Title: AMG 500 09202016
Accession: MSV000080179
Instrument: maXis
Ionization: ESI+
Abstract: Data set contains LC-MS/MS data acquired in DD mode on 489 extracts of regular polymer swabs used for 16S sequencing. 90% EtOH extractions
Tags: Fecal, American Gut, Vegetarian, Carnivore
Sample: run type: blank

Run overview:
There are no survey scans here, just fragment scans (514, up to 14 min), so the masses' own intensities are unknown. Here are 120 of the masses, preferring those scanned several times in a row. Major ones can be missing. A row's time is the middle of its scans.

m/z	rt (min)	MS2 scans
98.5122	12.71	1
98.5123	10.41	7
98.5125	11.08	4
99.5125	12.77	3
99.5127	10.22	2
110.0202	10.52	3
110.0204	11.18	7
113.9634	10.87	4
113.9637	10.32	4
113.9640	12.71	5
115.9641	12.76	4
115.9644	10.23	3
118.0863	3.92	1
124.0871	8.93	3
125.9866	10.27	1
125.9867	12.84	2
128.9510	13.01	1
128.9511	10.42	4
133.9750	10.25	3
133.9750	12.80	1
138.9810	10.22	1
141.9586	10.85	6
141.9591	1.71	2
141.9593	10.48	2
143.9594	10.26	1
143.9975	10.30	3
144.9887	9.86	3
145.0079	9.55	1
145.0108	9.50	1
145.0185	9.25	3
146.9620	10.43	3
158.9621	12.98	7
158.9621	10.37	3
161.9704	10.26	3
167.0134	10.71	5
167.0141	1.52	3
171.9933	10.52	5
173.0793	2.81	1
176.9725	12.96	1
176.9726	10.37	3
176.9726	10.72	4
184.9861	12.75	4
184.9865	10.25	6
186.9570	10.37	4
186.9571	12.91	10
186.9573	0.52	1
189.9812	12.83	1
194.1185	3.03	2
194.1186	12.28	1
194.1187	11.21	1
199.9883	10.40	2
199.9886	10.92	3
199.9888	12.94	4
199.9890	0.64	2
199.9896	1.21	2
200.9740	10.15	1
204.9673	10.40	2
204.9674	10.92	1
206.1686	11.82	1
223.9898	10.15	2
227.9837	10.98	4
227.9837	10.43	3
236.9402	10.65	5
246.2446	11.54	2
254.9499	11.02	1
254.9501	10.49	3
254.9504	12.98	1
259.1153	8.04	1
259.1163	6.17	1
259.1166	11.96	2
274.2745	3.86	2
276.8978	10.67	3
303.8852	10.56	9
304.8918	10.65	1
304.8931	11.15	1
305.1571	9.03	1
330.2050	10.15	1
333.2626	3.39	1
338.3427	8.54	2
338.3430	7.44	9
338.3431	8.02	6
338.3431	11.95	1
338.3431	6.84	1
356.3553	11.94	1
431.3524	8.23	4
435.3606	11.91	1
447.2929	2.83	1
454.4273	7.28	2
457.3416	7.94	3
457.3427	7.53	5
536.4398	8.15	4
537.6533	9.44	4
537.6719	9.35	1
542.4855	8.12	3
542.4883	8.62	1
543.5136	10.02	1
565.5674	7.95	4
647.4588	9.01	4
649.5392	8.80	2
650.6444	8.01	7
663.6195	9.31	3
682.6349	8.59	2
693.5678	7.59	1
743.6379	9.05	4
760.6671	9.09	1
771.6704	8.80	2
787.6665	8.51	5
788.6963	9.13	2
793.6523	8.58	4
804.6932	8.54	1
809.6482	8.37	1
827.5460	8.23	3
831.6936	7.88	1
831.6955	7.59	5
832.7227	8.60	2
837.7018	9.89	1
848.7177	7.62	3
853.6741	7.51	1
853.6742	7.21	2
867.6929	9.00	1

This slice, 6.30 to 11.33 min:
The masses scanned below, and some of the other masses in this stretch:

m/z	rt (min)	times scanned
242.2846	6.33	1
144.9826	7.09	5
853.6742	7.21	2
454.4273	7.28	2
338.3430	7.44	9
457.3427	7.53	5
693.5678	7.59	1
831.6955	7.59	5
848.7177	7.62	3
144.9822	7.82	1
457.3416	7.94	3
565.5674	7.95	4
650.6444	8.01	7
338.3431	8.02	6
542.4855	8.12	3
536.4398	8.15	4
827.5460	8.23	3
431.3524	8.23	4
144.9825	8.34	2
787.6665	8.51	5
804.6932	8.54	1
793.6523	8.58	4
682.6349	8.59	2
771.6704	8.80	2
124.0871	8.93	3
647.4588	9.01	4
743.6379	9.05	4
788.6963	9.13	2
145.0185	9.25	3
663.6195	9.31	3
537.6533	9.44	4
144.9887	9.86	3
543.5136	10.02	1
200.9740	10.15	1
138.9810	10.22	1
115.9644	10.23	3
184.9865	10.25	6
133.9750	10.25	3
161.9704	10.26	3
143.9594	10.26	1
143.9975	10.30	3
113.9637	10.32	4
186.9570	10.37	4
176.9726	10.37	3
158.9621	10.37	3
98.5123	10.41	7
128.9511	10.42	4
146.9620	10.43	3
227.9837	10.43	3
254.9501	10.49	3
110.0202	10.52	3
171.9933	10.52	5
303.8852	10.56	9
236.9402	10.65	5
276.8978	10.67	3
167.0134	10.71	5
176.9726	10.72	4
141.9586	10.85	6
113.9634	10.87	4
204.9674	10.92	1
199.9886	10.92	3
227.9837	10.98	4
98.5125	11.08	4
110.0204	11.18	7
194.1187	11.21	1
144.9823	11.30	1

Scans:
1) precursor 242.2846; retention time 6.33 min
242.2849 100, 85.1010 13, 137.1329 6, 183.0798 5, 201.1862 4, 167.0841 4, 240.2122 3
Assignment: The ion is C16H36N+.

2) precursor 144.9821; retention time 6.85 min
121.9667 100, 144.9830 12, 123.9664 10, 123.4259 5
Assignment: Best ion formula, uncertain: C2H7ClO3P+. A better scan would help confirm this. Some main peaks are unassigned, so the spectrum may be mixed.

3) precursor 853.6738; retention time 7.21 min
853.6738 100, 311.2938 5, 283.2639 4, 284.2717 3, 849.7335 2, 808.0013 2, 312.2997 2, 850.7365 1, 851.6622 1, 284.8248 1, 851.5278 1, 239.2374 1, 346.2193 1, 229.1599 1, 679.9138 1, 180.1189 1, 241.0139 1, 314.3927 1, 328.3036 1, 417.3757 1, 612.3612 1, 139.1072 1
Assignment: Best ion formula, uncertain: C48H94NaO10+. Another ion of the same compound would help confirm this.

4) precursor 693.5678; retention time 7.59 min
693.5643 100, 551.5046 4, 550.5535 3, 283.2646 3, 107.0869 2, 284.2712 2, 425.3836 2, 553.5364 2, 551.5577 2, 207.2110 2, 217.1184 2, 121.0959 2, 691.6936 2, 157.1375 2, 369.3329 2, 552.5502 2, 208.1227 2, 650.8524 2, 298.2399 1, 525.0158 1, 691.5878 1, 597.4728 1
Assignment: Neutral losses: C2H8NO4P to 552.5502.

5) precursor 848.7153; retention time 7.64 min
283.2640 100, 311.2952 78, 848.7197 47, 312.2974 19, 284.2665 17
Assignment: Tentatively CCCCCCCCCCCCCCCCCC(=O)OCCOCCOCCOCCOCCOCCOCCOC(=O)CCCCCCCCCCCCCCC or a related isomer (C48H94O10, [M+NH4]+). Confidence 0.53. Likely class: Glycerolipids.
Fragment ions:
- 283.2640 C18H35O2+
- 311.2952 C20H39O2+
- 848.7197 C48H98NO10+ precursor
Chance of each structure for C48H94O10 [M+NH4]+:
- CCCCCCCCCCCCCCCCCC(=O)OCCOCCOCCOCCOCCOCCOCCOC(=O)CCCCCCCCCCCCCCC, p=0.44
- none of these, p=0.56

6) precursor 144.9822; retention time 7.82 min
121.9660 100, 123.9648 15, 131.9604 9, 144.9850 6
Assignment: Reads as inorganic or metal-containing ion. Confidence 0.80.

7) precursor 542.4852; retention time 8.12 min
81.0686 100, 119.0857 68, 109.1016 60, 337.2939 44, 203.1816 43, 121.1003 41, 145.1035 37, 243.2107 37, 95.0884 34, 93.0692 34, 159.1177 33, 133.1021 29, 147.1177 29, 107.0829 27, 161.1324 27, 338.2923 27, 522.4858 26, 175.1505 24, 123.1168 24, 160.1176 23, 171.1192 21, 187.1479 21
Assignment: No confident match or formula.

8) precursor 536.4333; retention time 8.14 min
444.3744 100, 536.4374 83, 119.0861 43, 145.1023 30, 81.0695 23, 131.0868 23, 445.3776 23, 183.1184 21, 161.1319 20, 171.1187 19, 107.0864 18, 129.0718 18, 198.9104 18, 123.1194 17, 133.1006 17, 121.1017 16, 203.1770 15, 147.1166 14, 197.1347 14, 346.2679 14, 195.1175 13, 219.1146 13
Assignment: Unknown.

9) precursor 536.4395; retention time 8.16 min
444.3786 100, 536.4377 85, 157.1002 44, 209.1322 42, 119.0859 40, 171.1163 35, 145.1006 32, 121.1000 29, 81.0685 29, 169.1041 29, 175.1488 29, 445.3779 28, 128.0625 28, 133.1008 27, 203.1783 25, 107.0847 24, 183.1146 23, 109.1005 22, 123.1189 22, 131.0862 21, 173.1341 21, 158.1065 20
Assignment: Neutral losses: C3H9NO2 to 445.3779.

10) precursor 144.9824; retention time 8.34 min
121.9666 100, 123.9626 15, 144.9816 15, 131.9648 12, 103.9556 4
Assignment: Reads as inorganic or metal-containing ion. Confidence 0.80.

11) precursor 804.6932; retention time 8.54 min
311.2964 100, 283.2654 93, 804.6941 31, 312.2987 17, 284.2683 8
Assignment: Best ion formula, uncertain: C46H94NO9+. Another ion of the same compound would help confirm this.

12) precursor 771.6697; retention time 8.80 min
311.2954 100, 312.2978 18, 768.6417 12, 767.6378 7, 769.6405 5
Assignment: Tentatively CCCCCCCCCCCCCCCCCC(=O)OCCOCCOCCOCCOCCOC(=O)CCCCCCCCCCCCCCCCC or a related isomer (C46H90O8, [M+H]+). Confidence 0.55.
Fragment ions:
- 311.2954 C20H39O2+

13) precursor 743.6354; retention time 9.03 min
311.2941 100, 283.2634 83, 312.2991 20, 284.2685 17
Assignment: Best ion formula, uncertain: C44H87O8+. Confidence 0.68.
Fragment ions:
- 283.2634 C18H35O2+
- 311.2941 C20H39O2+
Chance of each structure for C44H86O8 [M+H]+:
- CCCCCCCCCCCCCCCCCC(=O)OCCOCCOCCOCCOCCOC(=O)CCCCCCCCCCCCCCC, p=0.45
- none of these, p=0.55

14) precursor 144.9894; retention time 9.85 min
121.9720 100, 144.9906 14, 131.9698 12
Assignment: Reads as inorganic or metal-containing ion. Confidence 0.80.

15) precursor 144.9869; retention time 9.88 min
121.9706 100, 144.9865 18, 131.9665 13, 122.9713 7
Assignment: Reads as inorganic or metal-containing ion. Confidence 0.80.

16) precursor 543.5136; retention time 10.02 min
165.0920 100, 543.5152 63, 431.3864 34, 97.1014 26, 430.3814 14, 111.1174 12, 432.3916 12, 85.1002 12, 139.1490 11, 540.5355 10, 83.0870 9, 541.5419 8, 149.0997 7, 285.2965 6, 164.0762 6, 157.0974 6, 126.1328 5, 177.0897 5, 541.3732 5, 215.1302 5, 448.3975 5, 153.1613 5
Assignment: No confident match or formula.

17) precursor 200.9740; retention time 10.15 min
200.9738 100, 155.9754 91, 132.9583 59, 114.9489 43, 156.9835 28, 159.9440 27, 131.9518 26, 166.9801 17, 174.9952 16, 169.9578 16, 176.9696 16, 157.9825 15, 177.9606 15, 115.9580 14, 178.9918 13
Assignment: Reads as inorganic or metal-containing ion. Confidence 0.80.

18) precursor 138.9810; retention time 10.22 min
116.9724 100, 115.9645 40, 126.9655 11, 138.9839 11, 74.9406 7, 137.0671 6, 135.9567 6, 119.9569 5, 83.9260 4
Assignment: Reads as inorganic or metal-containing ion. Confidence 0.80.

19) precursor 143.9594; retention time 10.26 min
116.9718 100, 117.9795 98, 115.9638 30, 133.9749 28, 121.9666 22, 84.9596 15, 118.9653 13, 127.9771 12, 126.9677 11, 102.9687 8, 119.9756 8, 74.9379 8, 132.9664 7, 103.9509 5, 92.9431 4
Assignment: Reads as inorganic or metal-containing ion. Confidence 0.80.

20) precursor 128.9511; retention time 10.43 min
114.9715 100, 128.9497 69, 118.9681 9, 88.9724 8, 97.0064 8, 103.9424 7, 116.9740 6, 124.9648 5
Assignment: Best ion formula, uncertain: C2H3Cl2O2+. A better scan would help confirm this. Some main peaks are unassigned, so the spectrum may be mixed.

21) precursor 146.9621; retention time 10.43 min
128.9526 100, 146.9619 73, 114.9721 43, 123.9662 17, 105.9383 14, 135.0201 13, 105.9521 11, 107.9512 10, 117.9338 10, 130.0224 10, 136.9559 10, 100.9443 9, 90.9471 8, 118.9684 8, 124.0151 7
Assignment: Reads as inorganic or metal-containing ion. Confidence 0.80.

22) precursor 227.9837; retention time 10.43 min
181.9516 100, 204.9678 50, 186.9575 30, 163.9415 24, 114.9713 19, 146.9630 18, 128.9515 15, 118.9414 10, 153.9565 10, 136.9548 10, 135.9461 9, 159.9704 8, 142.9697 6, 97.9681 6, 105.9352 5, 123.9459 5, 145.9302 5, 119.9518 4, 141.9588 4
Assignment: Reads as inorganic or metal-containing ion. Confidence 0.80.

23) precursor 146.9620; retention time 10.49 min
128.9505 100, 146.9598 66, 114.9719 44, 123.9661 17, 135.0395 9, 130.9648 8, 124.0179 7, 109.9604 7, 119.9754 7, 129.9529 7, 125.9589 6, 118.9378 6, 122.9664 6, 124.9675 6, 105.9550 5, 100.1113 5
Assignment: Reads as inorganic or metal-containing ion. Confidence 0.80.

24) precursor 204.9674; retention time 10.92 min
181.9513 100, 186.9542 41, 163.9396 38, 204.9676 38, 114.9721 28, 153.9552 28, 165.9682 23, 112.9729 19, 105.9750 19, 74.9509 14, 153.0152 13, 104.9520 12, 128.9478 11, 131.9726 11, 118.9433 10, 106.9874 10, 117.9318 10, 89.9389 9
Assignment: Reads as inorganic or metal-containing ion. A better scan would help confirm this. Confidence 0.74.

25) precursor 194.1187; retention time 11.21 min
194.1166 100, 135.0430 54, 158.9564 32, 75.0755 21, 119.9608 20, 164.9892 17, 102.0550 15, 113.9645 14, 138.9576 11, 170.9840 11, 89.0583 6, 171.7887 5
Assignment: Best ion formula, uncertain: C11H16NO2+. A better scan would help confirm this.

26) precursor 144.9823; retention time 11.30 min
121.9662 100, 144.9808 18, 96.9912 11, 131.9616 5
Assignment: Best ion formula, uncertain: C5H2N2NaS+. A better scan would help confirm this. Some main peaks are unassigned, so the spectrum may be mixed.

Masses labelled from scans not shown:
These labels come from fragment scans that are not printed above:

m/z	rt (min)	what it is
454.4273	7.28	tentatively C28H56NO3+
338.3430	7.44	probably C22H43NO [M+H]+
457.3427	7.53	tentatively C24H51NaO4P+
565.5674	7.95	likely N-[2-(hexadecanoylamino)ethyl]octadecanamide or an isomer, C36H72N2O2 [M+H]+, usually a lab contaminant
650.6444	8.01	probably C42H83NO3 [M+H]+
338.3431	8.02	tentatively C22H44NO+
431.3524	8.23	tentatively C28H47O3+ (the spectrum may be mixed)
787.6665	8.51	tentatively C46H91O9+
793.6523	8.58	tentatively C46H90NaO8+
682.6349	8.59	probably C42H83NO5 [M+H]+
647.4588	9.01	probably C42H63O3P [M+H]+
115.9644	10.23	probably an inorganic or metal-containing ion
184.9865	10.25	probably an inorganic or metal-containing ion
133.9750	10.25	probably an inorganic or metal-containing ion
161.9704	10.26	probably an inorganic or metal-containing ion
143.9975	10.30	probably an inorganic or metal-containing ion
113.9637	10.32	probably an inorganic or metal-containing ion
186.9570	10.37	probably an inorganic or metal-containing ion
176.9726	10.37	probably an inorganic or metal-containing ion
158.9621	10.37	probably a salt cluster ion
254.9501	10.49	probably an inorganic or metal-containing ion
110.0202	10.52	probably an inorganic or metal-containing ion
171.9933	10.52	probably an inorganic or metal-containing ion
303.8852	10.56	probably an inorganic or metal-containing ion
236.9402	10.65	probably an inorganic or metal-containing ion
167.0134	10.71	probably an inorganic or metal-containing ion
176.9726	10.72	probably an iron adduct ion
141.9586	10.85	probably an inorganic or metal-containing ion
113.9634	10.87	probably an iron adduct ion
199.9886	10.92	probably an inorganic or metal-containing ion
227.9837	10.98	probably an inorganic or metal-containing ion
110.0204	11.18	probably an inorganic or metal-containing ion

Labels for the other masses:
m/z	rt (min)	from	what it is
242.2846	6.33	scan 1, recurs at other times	probably C16H36N+ (perhaps background, or a peak's tail)
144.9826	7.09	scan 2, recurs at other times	tentatively C2H7ClO3P+ (the spectrum may be mixed) (perhaps background, or a peak's tail)
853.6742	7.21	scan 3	tentatively C48H94NaO10+
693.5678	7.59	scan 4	no label
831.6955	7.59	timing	probably [M+H]+ of the molecule that gives 848.7177 (C48H94O10), usually a lab contaminant
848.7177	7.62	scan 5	tentatively CCCCCCCCCCCCCCCCCC(=O)OCCOCCOCCOCCOCCOCCOCCOC(=O)CCCCCCCCCCCCCCC or an isomer, C48H94O10 [M+NH4]+, usually a lab contaminant
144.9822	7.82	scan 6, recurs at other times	probably an inorganic or metal-containing ion (perhaps background, or a peak's tail)
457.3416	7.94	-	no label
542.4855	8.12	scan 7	no label
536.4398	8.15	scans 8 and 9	no label
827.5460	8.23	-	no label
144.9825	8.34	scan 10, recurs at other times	probably an inorganic or metal-containing ion (perhaps background, or a peak's tail)
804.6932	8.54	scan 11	tentatively C46H94NO9+
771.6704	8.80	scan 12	tentatively CCCCCCCCCCCCCCCCCC(=O)OCCOCCOCCOCCOCCOC(=O)CCCCCCCCCCCCCCCCC or an isomer, C46H90O8 [M+H]+, usually a lab contaminant
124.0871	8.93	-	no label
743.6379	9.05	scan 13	tentatively C44H87O8+
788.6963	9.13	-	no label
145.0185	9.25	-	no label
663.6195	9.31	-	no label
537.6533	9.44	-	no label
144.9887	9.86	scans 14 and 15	probably an inorganic or metal-containing ion
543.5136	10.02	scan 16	no label
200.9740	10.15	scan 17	probably an inorganic or metal-containing ion
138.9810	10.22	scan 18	probably an inorganic or metal-containing ion
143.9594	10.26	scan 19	probably an inorganic or metal-containing ion
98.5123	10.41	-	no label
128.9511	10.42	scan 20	tentatively C2H3Cl2O2+ (the spectrum may be mixed)
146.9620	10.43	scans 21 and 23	probably an inorganic or metal-containing ion
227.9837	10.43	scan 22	probably an inorganic or metal-containing ion
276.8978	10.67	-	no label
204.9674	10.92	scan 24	probably an inorganic or metal-containing ion
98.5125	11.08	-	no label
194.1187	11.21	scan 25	tentatively C11H16NO2+
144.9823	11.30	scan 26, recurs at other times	tentatively C5H2N2NaS+ (the spectrum may be mixed) (perhaps background, or a peak's tail)

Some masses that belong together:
- At 7.62 min, 2 masses probably come from one molecule, tentatively CCCCCCCCCCCCCCCCCC(=O)OCCOCCOCCOCCOCCOCCOCCOC(=O)CCCCCCCCCCCCCCC or an isomer (C48H94O10), usually a lab contaminant: 848.7177 [M+NH4]+ and 831.6955 [M+H]+.